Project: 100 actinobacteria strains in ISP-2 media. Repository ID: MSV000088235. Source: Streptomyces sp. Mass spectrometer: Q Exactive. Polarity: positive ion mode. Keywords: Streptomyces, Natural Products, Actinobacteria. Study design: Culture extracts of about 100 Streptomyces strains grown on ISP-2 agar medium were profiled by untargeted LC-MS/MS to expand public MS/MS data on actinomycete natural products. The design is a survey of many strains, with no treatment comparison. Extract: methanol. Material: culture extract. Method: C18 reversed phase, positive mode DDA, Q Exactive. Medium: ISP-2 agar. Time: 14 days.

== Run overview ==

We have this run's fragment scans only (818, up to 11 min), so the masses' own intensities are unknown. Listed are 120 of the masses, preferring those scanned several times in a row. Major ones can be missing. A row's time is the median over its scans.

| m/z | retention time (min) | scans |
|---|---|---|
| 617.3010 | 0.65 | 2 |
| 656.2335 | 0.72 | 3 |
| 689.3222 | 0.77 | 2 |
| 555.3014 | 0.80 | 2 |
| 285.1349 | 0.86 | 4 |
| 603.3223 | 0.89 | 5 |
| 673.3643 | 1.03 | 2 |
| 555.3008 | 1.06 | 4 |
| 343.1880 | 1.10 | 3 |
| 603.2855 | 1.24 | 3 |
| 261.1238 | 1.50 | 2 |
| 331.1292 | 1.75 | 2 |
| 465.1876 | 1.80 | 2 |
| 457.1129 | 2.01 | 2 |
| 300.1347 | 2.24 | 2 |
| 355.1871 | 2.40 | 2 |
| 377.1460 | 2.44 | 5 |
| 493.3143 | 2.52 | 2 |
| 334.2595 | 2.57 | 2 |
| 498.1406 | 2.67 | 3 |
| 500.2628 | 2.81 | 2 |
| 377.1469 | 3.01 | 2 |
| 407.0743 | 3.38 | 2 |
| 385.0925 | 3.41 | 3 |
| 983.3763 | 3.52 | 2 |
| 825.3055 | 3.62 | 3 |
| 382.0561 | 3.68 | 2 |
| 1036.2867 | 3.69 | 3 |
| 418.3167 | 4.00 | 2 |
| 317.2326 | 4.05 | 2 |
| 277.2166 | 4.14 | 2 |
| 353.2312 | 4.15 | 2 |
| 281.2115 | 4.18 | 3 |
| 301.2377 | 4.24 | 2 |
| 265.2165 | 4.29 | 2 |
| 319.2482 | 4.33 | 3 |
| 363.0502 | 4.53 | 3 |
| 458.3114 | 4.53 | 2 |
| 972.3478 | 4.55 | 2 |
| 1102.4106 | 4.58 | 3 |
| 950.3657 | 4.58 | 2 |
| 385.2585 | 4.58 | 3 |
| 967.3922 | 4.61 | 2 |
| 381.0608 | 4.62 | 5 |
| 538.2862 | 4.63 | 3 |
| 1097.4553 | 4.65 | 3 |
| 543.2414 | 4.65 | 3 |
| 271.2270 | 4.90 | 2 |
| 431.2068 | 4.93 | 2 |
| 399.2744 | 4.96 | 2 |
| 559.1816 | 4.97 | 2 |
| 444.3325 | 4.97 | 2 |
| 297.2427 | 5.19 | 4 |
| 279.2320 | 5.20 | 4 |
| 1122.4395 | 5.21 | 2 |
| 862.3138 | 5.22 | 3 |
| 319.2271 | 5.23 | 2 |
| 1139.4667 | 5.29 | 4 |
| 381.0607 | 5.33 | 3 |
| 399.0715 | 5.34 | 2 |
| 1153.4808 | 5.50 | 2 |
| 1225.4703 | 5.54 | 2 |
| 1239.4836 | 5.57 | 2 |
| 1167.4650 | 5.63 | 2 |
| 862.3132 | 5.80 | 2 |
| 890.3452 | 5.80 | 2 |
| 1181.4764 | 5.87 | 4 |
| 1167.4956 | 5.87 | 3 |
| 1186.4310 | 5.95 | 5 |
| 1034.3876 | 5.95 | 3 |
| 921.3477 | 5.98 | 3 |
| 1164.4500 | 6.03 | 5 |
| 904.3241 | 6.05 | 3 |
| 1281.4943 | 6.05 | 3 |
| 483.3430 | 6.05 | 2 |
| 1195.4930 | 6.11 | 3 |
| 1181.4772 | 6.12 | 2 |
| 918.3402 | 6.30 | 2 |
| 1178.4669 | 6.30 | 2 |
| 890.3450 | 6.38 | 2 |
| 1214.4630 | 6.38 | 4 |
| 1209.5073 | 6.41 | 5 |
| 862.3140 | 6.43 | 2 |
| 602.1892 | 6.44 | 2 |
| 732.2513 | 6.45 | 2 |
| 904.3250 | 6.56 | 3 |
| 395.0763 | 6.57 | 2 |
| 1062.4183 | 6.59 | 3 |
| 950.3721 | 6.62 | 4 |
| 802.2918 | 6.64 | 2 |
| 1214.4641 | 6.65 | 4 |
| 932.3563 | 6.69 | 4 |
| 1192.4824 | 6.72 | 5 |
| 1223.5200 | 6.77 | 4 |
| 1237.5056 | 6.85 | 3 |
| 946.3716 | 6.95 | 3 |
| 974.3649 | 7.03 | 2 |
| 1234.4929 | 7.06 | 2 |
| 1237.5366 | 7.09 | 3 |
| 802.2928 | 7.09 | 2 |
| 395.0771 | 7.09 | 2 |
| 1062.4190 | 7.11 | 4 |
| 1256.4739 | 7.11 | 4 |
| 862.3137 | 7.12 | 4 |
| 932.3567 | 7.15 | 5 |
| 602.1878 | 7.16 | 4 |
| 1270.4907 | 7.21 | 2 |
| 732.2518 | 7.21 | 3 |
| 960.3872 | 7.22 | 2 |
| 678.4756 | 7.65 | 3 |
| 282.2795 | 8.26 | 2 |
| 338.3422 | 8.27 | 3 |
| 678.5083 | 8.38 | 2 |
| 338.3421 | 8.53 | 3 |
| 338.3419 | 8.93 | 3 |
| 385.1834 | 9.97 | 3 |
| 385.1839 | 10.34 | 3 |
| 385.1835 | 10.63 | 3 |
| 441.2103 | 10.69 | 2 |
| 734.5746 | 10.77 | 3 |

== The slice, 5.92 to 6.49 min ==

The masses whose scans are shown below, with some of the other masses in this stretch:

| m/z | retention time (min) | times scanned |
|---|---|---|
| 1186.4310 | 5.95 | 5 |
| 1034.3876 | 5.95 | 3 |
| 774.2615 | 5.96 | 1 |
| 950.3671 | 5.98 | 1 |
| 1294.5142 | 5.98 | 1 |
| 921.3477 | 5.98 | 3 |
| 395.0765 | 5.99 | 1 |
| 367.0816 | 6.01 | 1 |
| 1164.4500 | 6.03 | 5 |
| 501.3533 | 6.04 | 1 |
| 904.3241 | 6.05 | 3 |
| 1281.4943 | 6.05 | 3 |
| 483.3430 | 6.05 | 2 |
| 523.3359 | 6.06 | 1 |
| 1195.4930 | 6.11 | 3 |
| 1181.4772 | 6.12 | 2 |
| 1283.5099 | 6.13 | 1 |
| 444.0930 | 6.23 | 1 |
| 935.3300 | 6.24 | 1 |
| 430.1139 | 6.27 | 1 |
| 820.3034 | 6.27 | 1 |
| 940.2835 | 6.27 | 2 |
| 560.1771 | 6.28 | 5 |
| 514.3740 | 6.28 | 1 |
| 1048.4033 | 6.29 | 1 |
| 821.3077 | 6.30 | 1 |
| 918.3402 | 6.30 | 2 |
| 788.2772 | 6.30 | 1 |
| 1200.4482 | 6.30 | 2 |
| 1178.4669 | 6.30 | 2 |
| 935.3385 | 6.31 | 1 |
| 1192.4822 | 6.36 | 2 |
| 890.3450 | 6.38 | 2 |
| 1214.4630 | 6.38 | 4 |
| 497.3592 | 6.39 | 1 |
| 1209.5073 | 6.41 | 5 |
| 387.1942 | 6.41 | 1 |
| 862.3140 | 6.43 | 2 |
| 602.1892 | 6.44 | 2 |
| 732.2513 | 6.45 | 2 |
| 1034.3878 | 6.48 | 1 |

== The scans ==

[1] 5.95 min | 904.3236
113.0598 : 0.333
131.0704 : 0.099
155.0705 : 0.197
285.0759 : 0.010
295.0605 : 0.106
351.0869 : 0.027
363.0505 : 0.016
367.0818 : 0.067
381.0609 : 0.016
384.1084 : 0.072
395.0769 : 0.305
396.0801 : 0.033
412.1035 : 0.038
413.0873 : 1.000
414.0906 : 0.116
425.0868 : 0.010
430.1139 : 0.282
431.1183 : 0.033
Fragments with one fitting formula: 155.0705 C8H11O3+, 131.0704 C6H11O3+, 113.0598 C6H9O2+.

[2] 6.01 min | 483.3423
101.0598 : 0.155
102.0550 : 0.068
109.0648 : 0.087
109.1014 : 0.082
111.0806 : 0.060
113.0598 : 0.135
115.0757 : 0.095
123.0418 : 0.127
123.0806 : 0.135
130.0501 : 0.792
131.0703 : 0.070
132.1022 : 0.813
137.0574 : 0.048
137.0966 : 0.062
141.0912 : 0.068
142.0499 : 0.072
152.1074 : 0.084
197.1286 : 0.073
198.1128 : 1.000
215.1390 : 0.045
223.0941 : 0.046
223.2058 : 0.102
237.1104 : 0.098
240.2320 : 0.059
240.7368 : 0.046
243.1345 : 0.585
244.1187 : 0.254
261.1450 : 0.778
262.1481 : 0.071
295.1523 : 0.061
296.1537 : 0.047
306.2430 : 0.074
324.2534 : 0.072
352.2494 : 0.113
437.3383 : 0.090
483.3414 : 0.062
C26H47N2O6+; most likely C26H46N2O6 as [M+H]+. No structure assigned. (p = 0.92). Class: Carboxylic acids and derivatives.
Peak formulas, by exact mass:
- 101.0598 C5H9O2+
- 102.0550 C4H8NO2+
- 109.0648 C7H9O+
- 109.1014 C8H13+
- 111.0806 C7H11O+
- 113.0598 C6H9O2+
- 115.0757 C6H11O2+
- 123.0806 C8H11O+
- 130.0501 C5H8NO3+
- 131.0703 C6H11O3+
- 132.1022 C6H14NO2+
- 137.0966 C9H13O+
- 141.0912 C8H13O2+
- 142.0499 C6H8NO3+
- 152.1074 C9H14NO+
- 197.1286 C10H17N2O2+
- 198.1128 C10H16NO3+
- 215.1390 C10H19N2O3+
- 223.2058 C15H27O+
- 240.2320 C15H30NO+
- 243.1345 C11H19N2O4+
- 244.1187 C11H18NO5+
- 261.1450 C11H21N2O5+
- 306.2430 C19H32NO2+ loss of C7H15NO4
- 324.2534 C19H34NO3+ loss of C7H13NO3
- 352.2494 C20H34NO4+ loss of C6H13NO2
- 437.3383 C25H45N2O4+ loss of CH2O2
- 483.3414 C26H47N2O6+ (precursor)

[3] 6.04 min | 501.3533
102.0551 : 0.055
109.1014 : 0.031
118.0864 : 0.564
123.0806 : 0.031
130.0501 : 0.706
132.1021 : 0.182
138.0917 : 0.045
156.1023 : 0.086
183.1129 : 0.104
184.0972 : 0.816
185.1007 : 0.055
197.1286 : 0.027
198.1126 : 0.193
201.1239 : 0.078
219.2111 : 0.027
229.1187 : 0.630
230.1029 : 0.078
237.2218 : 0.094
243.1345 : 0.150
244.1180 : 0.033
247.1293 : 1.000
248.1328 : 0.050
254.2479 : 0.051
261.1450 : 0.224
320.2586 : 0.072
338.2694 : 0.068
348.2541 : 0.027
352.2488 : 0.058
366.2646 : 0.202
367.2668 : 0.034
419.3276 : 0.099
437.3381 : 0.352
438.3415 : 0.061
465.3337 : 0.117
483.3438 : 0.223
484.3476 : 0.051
C26H49N2O7+; most likely C26H48N2O7 as [M+H]+. No structure assigned. (p = 0.99). Class: Carboxylic acids and derivatives.
Chance of each structure for C26H48N2O7 [M+H]+:
- CCCCCCCCCCCCCC(O)CC(=O)NC(CCC(=O)NC(C(=O)O)C(C)C)C(=O)O (in silico): 19%
- other: 81%
Peak formulas, by exact mass:
- 102.0551 C4H8NO2+
- 118.0864 C5H12NO2+
- 130.0501 C5H8NO3+
- 132.1021 C6H14NO2+
- 138.0917 C8H12NO+
- 156.1023 C8H14NO2+
- 183.1129 C9H15N2O2+
- 184.0972 C9H14NO3+
- 198.1126 C10H16NO3+
- 201.1239 C9H17N2O3+
- 229.1187 C10H17N2O4+
- 230.1029 C10H16NO5+
- 237.2218 C16H29O+
- 243.1345 C11H19N2O4+
- 247.1293 C10H19N2O5+
- 254.2479 C16H32NO+
- 261.1450 C11H21N2O5+
- 320.2586 C20H34NO2+ loss of C6H15NO5
- 338.2694 C20H36NO3+ loss of C6H13NO4
- 352.2488 C20H34NO4+ loss of C6H15NO3
- 366.2646 C21H36NO4+ loss of C5H13NO3
- 419.3276 C25H43N2O3+
- 437.3381 C25H45N2O4+ loss of CH2O2 + H2O
- 465.3337 C26H45N2O5+ loss of 2 H2O
- 483.3438 C26H47N2O6+ loss of H2O

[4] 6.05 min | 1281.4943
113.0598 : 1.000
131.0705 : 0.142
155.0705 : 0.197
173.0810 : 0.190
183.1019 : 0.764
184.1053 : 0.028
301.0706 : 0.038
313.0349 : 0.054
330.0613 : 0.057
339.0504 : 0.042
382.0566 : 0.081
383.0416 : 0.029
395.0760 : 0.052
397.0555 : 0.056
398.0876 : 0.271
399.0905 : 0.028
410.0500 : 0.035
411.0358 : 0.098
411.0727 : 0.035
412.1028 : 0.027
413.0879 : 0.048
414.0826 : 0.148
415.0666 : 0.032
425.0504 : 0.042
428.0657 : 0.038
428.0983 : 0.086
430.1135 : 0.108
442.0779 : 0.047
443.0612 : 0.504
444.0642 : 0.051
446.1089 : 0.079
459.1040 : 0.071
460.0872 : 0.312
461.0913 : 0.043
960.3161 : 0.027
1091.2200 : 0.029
Fragments with one fitting formula: 155.0705 C8H11O3+, 131.0705 C6H11O3+, 113.0598 C6H9O2+.

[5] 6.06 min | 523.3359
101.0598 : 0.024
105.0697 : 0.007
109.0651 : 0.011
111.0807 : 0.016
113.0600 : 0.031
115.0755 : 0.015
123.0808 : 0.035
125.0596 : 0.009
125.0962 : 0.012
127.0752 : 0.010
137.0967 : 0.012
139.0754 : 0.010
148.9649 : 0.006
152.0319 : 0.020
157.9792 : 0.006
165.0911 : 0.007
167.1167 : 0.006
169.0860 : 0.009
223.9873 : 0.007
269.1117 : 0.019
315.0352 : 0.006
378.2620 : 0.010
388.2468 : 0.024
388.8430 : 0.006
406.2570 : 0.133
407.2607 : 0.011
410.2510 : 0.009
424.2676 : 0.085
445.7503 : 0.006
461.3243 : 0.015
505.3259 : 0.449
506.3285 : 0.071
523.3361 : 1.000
Elutes with scan 3, and together they fit one molecule, C26H48N2O7, as [M+H]+ there and [M+Na]+ here. So this ion is probably C26H48N2NaO7+.
Peak formulas, by exact mass:
- 101.0598 C5H9O2+
- 113.0600 C6H9O2+
- 123.0808 C8H11O+
- 152.0319 C5H7NNaO3+
- 269.1117 C10H18N2NaO5+
- 505.3259 C26H46N2NaO6+ loss of H2O
- 523.3361 C26H48N2NaO7+ (precursor)

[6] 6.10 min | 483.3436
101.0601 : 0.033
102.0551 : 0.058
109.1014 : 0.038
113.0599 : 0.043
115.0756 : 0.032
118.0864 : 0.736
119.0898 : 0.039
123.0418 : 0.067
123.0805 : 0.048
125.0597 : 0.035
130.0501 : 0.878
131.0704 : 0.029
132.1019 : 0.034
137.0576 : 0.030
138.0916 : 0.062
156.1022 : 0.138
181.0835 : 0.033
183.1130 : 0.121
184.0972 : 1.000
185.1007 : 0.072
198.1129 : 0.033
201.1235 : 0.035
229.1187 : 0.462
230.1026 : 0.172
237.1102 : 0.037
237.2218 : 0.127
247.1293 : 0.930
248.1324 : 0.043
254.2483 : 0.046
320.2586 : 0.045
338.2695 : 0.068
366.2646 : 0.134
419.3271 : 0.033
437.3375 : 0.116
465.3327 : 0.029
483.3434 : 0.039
Elutes with scan 3, and the two masses fit one molecule, C26H48N2O7, as [M+H]+ there and [M+H-H2O]+ here. The ion is then C26H47N2O6+.
Peak formulas, by exact mass:
- 102.0551 C4H8NO2+
- 113.0599 C6H9O2+
- 118.0864 C5H12NO2+
- 123.0805 C8H11O+
- 130.0501 C5H8NO3+
- 138.0916 C8H12NO+
- 156.1022 C8H14NO2+
- 183.1130 C9H15N2O2+
- 184.0972 C9H14NO3+
- 229.1187 C10H17N2O4+
- 230.1026 C10H16NO5+
- 237.2218 C16H29O+
- 247.1293 C10H19N2O5+
- 254.2483 C16H32NO+
- 320.2586 C20H34NO2+ loss of C6H13NO4
- 338.2695 C20H36NO3+ loss of C6H11NO3
- 366.2646 C21H36NO4+ loss of C5H11NO2
- 437.3375 C25H45N2O4+ loss of CH2O2
- 483.3434 C26H47N2O6+ (precursor)

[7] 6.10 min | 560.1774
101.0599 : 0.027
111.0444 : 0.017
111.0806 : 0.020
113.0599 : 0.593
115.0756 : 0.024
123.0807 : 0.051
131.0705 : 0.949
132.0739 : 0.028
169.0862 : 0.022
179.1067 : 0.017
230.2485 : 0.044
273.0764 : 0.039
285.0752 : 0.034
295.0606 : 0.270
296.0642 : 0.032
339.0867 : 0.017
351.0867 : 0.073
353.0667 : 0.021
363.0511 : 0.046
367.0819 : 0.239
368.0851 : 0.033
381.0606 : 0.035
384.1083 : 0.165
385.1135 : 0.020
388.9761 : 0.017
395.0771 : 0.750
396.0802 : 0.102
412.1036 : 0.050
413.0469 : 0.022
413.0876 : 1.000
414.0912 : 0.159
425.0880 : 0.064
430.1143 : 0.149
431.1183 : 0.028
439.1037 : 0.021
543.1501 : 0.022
C27H30NO12+; most likely C27H29NO12 as [M+H]+. No structure assigned. (p = 0.94).
Peak formulas, by exact mass:
- 113.0599 C6H9O2+
- 123.0807 C8H11O+
- 131.0705 C6H11O3+
- 295.0606 C17H11O5+
- 351.0867 C20H15O6+
- 367.0819 C20H15O7+ loss of C7H15NO5
- 384.1083 C20H18NO7+ loss of C7H12O5
- 395.0771 C21H15O8+ loss of C6H15NO4
- 412.1036 C21H18NO8+ loss of C6H12O4
- 413.0876 C21H17O9+ loss of C6H13NO3
- 425.0880 C22H17O9+ loss of C5H13NO3
- 430.1143 C21H20NO9+ loss of C6H10O3

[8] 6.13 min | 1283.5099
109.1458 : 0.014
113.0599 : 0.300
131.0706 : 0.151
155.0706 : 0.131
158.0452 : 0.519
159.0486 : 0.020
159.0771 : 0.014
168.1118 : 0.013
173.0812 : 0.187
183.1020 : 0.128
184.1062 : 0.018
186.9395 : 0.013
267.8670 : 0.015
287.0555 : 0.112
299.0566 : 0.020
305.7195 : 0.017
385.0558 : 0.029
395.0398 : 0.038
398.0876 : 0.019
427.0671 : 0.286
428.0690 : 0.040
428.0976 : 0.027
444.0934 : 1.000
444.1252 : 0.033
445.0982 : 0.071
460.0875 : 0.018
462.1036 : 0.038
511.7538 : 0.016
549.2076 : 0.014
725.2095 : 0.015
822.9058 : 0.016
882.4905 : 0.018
Fragments with one fitting formula: 155.0706 C8H11O3+, 131.0706 C6H11O3+, 113.0599 C6H9O2+.

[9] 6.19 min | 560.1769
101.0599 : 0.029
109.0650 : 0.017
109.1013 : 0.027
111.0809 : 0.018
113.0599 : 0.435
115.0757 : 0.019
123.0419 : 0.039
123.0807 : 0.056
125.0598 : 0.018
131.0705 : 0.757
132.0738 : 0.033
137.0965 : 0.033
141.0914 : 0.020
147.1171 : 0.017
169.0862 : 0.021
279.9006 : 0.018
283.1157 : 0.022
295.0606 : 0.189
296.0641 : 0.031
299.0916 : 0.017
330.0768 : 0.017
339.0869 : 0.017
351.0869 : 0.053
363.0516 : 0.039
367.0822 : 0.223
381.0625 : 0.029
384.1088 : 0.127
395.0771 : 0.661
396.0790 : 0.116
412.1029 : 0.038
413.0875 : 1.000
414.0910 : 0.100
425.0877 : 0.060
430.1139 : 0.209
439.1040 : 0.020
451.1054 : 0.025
C27H30NO12+; most likely C27H29NO12 as [M+H]+. No structure assigned. (p = 0.94).
Peak formulas, by exact mass:
- 113.0599 C6H9O2+
- 123.0807 C8H11O+
- 131.0705 C6H11O3+
- 295.0606 C17H11O5+
- 351.0869 C20H15O6+
- 367.0822 C20H15O7+ loss of C7H15NO5
- 384.1088 C20H18NO7+ loss of C7H12O5
- 395.0771 C21H15O8+ loss of C6H15NO4
- 413.0875 C21H17O9+ loss of C6H13NO3
- 425.0877 C22H17O9+ loss of C5H13NO3
- 430.1139 C21H20NO9+ loss of C6H10O3

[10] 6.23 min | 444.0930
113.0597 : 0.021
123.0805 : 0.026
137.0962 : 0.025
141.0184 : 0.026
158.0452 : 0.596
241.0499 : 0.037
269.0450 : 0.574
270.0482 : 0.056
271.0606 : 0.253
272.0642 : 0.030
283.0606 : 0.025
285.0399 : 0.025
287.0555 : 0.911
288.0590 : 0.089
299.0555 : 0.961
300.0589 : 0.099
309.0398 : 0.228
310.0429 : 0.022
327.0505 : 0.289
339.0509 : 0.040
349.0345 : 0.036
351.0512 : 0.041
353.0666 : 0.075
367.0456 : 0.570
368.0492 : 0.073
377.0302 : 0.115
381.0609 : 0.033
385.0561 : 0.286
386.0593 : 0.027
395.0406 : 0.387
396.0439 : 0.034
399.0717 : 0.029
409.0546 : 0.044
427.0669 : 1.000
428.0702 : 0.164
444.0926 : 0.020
The ion is C21H18NO10+. (p = 0.97).
Peak formulas, by exact mass:
- 158.0452 C6H8NO4+
- 269.0450 C15H9O5+ loss of C6H9NO5
- 271.0606 C15H11O5+ loss of C6H7NO5
- 287.0555 C15H11O6+ loss of C6H7NO4
- 299.0555 C16H11O6+ loss of C5H7NO4
- 309.0398 C17H9O6+ loss of C4H9NO4
- 327.0505 C17H11O7+ loss of C4H7NO3
- 339.0509 C18H11O7+ loss of C3H7NO3
- 351.0512 C19H11O7+ loss of C2H7NO3
- 353.0666 C19H13O7+ loss of C2H5NO3
- 367.0456 C19H11O8+ loss of C2H7NO2
- 385.0561 C19H13O9+ loss of C2H5NO
- 395.0406 C20H11O9+
- 409.0546 C21H13O9+ loss of H2O + NH3
- 427.0669 C21H15O10+ loss of NH3
- 444.0926 C21H18NO10+ (precursor)

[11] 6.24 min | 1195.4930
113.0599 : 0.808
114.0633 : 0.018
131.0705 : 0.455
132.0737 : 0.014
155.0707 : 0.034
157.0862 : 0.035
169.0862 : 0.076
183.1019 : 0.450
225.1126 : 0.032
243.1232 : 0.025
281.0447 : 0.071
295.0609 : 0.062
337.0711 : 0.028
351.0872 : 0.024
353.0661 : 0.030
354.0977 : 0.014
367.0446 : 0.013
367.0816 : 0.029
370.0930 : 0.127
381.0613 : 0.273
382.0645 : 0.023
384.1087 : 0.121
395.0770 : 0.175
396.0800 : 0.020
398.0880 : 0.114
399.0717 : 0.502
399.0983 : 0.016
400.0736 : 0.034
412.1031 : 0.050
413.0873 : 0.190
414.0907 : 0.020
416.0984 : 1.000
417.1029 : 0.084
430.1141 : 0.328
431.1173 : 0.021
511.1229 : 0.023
Fragments with one fitting formula: 131.0705 C6H11O3+, 113.0599 C6H9O2+.

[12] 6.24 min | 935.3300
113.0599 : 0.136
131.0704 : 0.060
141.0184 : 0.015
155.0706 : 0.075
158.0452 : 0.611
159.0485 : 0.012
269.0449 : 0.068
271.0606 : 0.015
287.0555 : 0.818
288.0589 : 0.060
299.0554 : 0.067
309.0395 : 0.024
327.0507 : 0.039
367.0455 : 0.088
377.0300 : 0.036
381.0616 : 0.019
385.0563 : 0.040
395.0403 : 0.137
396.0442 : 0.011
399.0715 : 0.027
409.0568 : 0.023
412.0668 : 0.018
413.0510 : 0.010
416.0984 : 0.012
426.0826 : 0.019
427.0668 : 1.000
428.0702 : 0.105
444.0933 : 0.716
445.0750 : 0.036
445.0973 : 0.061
Fragments with one fitting formula: 155.0706 C8H11O3+, 131.0704 C6H11O3+, 113.0599 C6H9O2+.

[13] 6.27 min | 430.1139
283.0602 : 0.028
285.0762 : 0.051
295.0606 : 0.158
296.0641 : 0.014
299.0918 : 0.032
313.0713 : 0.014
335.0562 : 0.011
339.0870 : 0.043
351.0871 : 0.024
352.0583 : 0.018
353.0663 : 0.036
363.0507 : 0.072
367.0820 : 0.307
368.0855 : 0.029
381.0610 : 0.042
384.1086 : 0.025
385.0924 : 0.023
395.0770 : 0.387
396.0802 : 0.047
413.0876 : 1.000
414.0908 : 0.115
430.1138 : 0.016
The ion is C21H20NO9+. (p = 0.99). Class: Tetracyclines.
Peak formulas, by exact mass:
- 285.0762 C16H13O5+ loss of C5H7NO4
- 295.0606 C17H11O5+ loss of C4H9NO4
- 339.0870 C19H15O6+ loss of C2H5NO3
- 363.0507 C20H11O7+
- 367.0820 C20H15O7+ loss of CH5NO2
- 381.0610 C20H13O8+
- 395.0770 C21H15O8+ loss of H2O + NH3
- 413.0876 C21H17O9+ loss of NH3
- 430.1138 C21H20NO9+ (precursor)

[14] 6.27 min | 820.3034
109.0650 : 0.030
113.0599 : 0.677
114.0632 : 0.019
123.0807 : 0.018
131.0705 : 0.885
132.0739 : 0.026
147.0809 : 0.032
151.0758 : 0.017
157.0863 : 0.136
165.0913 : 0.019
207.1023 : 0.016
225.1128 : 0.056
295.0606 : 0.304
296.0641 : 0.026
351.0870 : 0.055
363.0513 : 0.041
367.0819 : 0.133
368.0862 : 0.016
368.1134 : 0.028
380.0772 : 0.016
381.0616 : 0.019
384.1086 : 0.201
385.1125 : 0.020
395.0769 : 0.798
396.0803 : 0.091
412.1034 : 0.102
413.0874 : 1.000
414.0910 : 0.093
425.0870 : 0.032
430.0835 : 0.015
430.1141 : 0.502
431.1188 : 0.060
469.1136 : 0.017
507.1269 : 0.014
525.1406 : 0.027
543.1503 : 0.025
The ion is C39H50NO18+. (p = 0.98).
Peak formulas, by exact mass:
- 113.0599 C6H9O2+
- 131.0705 C6H11O3+
- 157.0863 C8H13O3+
- 225.1128 C12H17O4+
- 295.0606 C17H11O5+
- 351.0870 C20H15O6+
- 363.0513 C20H11O7+
- 367.0819 C20H15O7+
- 384.1086 C20H18NO7+
- 395.0769 C21H15O8+
- 412.1034 C21H18NO8+
- 413.0874 C21H17O9+
- 430.1141 C21H20NO9+

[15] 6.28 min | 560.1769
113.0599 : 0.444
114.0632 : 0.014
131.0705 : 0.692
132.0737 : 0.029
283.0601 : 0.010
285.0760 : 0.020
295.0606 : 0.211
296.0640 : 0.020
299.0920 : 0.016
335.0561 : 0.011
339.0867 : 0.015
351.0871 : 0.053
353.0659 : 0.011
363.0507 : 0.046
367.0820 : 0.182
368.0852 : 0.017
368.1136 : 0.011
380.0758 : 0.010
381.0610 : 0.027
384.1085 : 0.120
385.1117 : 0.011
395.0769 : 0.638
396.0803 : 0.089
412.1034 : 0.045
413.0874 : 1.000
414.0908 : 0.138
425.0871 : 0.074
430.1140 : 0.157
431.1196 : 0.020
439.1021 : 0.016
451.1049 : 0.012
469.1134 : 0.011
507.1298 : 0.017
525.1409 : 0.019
C27H30NO12+; most likely C27H29NO12 as [M+H]+. No structure assigned. (p = 0.94).
Peak formulas, by exact mass:
- 113.0599 C6H9O2+
- 131.0705 C6H11O3+
- 295.0606 C17H11O5+
- 351.0871 C20H15O6+
- 367.0820 C20H15O7+ loss of C7H15NO5
- 384.1085 C20H18NO7+ loss of C7H12O5
- 395.0769 C21H15O8+ loss of C6H15NO4
- 412.1034 C21H18NO8+ loss of C6H12O4
- 413.0874 C21H17O9+ loss of C6H13NO3
- 425.0871 C22H17O9+ loss of C5H13NO3
- 430.1140 C21H20NO9+ loss of C6H10O3

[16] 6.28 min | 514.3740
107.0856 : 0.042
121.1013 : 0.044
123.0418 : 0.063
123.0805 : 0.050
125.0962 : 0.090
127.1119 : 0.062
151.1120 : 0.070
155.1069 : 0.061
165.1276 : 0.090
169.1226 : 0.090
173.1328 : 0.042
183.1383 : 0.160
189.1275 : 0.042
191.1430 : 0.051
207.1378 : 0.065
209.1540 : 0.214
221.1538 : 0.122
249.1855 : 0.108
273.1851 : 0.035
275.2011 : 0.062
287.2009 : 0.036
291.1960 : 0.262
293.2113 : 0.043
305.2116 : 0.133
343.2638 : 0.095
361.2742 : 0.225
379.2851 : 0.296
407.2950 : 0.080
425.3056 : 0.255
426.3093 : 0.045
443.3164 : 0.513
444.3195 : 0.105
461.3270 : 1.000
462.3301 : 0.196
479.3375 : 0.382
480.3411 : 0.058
The ion is C28H52NO7+. (p = 0.99). Class: Steroids and steroid derivatives.
Peak formulas, by exact mass:
- 107.0856 C8H11+
- 121.1013 C9H13+
- 123.0805 C8H11O+
- 125.0962 C8H13O+
- 127.1119 C8H15O+
- 151.1120 C10H15O+
- 155.1069 C9H15O2+
- 165.1276 C11H17O+
- 169.1226 C10H17O2+
- 173.1328 C13H17+
- 183.1383 C11H19O2+
- 189.1275 C13H17O+
- 191.1430 C13H19O+
- 207.1378 C13H19O2+
- 209.1540 C13H21O2+
- 221.1538 C14H21O2+
- 249.1855 C16H25O2+
- 275.2011 C18H27O2+
- 293.2113 C18H29O3+
- 379.2851 C23H39O4+ loss of C5H13NO3
- 425.3056 C28H41O3+
- 443.3164 C28H43O4+
- 461.3270 C28H45O5+ loss of 2 H2O + NH3
- 479.3375 C28H47O6+ loss of H2O + NH3

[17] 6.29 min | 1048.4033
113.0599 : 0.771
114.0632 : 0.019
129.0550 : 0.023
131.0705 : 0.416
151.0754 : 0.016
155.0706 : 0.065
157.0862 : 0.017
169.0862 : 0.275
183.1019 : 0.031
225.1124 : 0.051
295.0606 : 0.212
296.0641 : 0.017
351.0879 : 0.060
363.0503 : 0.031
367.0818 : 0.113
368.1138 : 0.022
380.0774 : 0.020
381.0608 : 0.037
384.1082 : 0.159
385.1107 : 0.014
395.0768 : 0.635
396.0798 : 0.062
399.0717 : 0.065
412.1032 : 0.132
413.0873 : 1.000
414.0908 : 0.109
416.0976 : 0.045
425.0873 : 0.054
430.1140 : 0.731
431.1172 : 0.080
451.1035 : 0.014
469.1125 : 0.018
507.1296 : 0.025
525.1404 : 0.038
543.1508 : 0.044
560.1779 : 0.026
Best ion formula, uncertain: C50H66NO23+. (p = 0.74). Class: Anthracenes.
Peak formulas, by exact mass:
- 113.0599 C6H9O2+
- 131.0705 C6H11O3+
- 155.0706 C8H11O3+
- 169.0862 C9H13O3+
- 225.1124 C12H17O4+
- 295.0606 C17H11O5+
- 351.0879 C20H15O6+
- 367.0818 C20H15O7+
- 384.1082 C20H18NO7+
- 395.0768 C21H15O8+
- 399.0717 C20H15O9+
- 412.1032 C21H18NO8+
- 413.0873 C21H17O9+
- 416.0976 C20H18NO9+
- 425.0873 C22H17O9+
- 430.1140 C21H20NO9+

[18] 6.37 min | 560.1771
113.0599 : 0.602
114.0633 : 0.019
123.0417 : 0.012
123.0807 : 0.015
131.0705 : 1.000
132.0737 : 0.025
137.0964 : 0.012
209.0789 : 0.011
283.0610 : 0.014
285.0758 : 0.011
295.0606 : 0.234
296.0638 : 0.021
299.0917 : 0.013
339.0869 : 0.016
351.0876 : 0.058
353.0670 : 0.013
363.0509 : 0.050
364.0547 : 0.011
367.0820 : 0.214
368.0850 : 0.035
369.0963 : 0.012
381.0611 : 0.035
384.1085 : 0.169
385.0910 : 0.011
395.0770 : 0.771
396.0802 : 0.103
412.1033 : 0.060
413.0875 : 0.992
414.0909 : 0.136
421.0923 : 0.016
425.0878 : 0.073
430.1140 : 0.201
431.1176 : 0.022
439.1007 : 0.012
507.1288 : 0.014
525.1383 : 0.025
C27H30NO12+; most likely C27H29NO12 as [M+H]+. No structure assigned. (p = 0.94).
Peak formulas, by exact mass:
- 113.0599 C6H9O2+
- 131.0705 C6H11O3+
- 295.0606 C17H11O5+
- 351.0876 C20H15O6+
- 367.0820 C20H15O7+ loss of C7H15NO5
- 384.1085 C20H18NO7+ loss of C7H12O5
- 395.0770 C21H15O8+ loss of C6H15NO4
- 412.1033 C21H18NO8+ loss of C6H12O4
- 413.0875 C21H17O9+ loss of C6H13NO3
- 425.0878 C22H17O9+ loss of C5H13NO3
- 430.1140 C21H20NO9+ loss of C6H10O3

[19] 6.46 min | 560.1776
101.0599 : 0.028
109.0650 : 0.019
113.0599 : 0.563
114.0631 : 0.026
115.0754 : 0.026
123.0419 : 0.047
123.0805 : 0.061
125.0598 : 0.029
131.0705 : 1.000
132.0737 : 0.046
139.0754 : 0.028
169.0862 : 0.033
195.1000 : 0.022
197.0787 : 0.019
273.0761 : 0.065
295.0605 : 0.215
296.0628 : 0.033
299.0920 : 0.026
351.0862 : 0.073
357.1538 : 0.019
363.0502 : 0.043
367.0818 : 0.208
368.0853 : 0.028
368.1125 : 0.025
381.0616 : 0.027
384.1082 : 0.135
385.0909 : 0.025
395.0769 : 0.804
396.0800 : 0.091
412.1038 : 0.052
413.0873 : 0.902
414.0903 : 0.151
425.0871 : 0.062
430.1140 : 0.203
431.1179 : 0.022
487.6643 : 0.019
C27H30NO12+; most likely C27H29NO12 as [M+H]+. No structure assigned. (p = 0.94).
Peak formulas, by exact mass:
- 113.0599 C6H9O2+
- 123.0805 C8H11O+
- 131.0705 C6H11O3+
- 273.0761 C15H13O5+
- 295.0605 C17H11O5+
- 351.0862 C20H15O6+
- 367.0818 C20H15O7+ loss of C7H15NO5
- 384.1082 C20H18NO7+ loss of C7H12O5
- 395.0769 C21H15O8+ loss of C6H15NO4
- 412.1038 C21H18NO8+ loss of C6H12O4
- 413.0873 C21H17O9+ loss of C6H13NO3
- 425.0871 C22H17O9+ loss of C5H13NO3
- 430.1140 C21H20NO9+ loss of C6H10O3

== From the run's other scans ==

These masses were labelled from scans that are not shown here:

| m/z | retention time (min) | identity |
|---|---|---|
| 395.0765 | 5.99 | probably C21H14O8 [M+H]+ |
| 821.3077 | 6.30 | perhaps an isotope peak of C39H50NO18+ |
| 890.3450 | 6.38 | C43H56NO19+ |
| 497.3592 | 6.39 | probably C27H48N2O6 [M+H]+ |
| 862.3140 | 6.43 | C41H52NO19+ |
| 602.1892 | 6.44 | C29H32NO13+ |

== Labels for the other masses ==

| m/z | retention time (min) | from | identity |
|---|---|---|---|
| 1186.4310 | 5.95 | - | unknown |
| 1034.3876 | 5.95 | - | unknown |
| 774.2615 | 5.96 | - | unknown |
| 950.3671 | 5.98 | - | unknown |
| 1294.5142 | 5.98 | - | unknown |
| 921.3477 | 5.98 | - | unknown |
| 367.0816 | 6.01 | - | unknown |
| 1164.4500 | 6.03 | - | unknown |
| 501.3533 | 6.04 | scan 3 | probably C26H48N2O7 [M+H]+ |
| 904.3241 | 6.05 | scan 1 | unknown |
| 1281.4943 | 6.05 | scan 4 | unknown |
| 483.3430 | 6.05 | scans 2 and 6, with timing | probably [M+H-H2O]+ of the molecule that gives 501.3533 (C26H48N2O7) |
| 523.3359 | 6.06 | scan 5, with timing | probably [M+Na]+ of the molecule that gives 501.3533 (C26H48N2O7) |
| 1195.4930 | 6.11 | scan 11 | unknown |
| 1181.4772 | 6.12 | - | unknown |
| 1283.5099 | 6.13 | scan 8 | unknown |
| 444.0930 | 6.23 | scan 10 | C21H18NO10+ |
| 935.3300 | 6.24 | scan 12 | unknown |
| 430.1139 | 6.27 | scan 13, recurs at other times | C21H20NO9+ (perhaps background, or a peak's tail) |
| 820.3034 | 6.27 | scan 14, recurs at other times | C39H50NO18+ (perhaps background, or a peak's tail) |
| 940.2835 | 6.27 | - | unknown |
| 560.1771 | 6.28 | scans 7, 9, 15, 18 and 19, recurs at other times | probably C27H29NO12 [M+H]+ (perhaps background, or a peak's tail) |
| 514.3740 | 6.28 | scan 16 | C28H52NO7+ |
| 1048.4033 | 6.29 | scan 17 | tentatively C50H66NO23+ |
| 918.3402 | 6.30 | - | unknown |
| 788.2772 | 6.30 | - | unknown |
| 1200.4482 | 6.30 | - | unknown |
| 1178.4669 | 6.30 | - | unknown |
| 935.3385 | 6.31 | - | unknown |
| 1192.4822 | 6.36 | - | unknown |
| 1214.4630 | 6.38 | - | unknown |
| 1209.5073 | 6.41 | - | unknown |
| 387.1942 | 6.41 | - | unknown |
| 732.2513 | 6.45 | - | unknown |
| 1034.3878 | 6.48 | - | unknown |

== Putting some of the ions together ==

- At 6.04 min, 3 masses probably come from one molecule, C26H48N2O7: 501.3533 [M+H]+, 523.3359 [M+Na]+ and 483.3430 [M+H-H2O]+.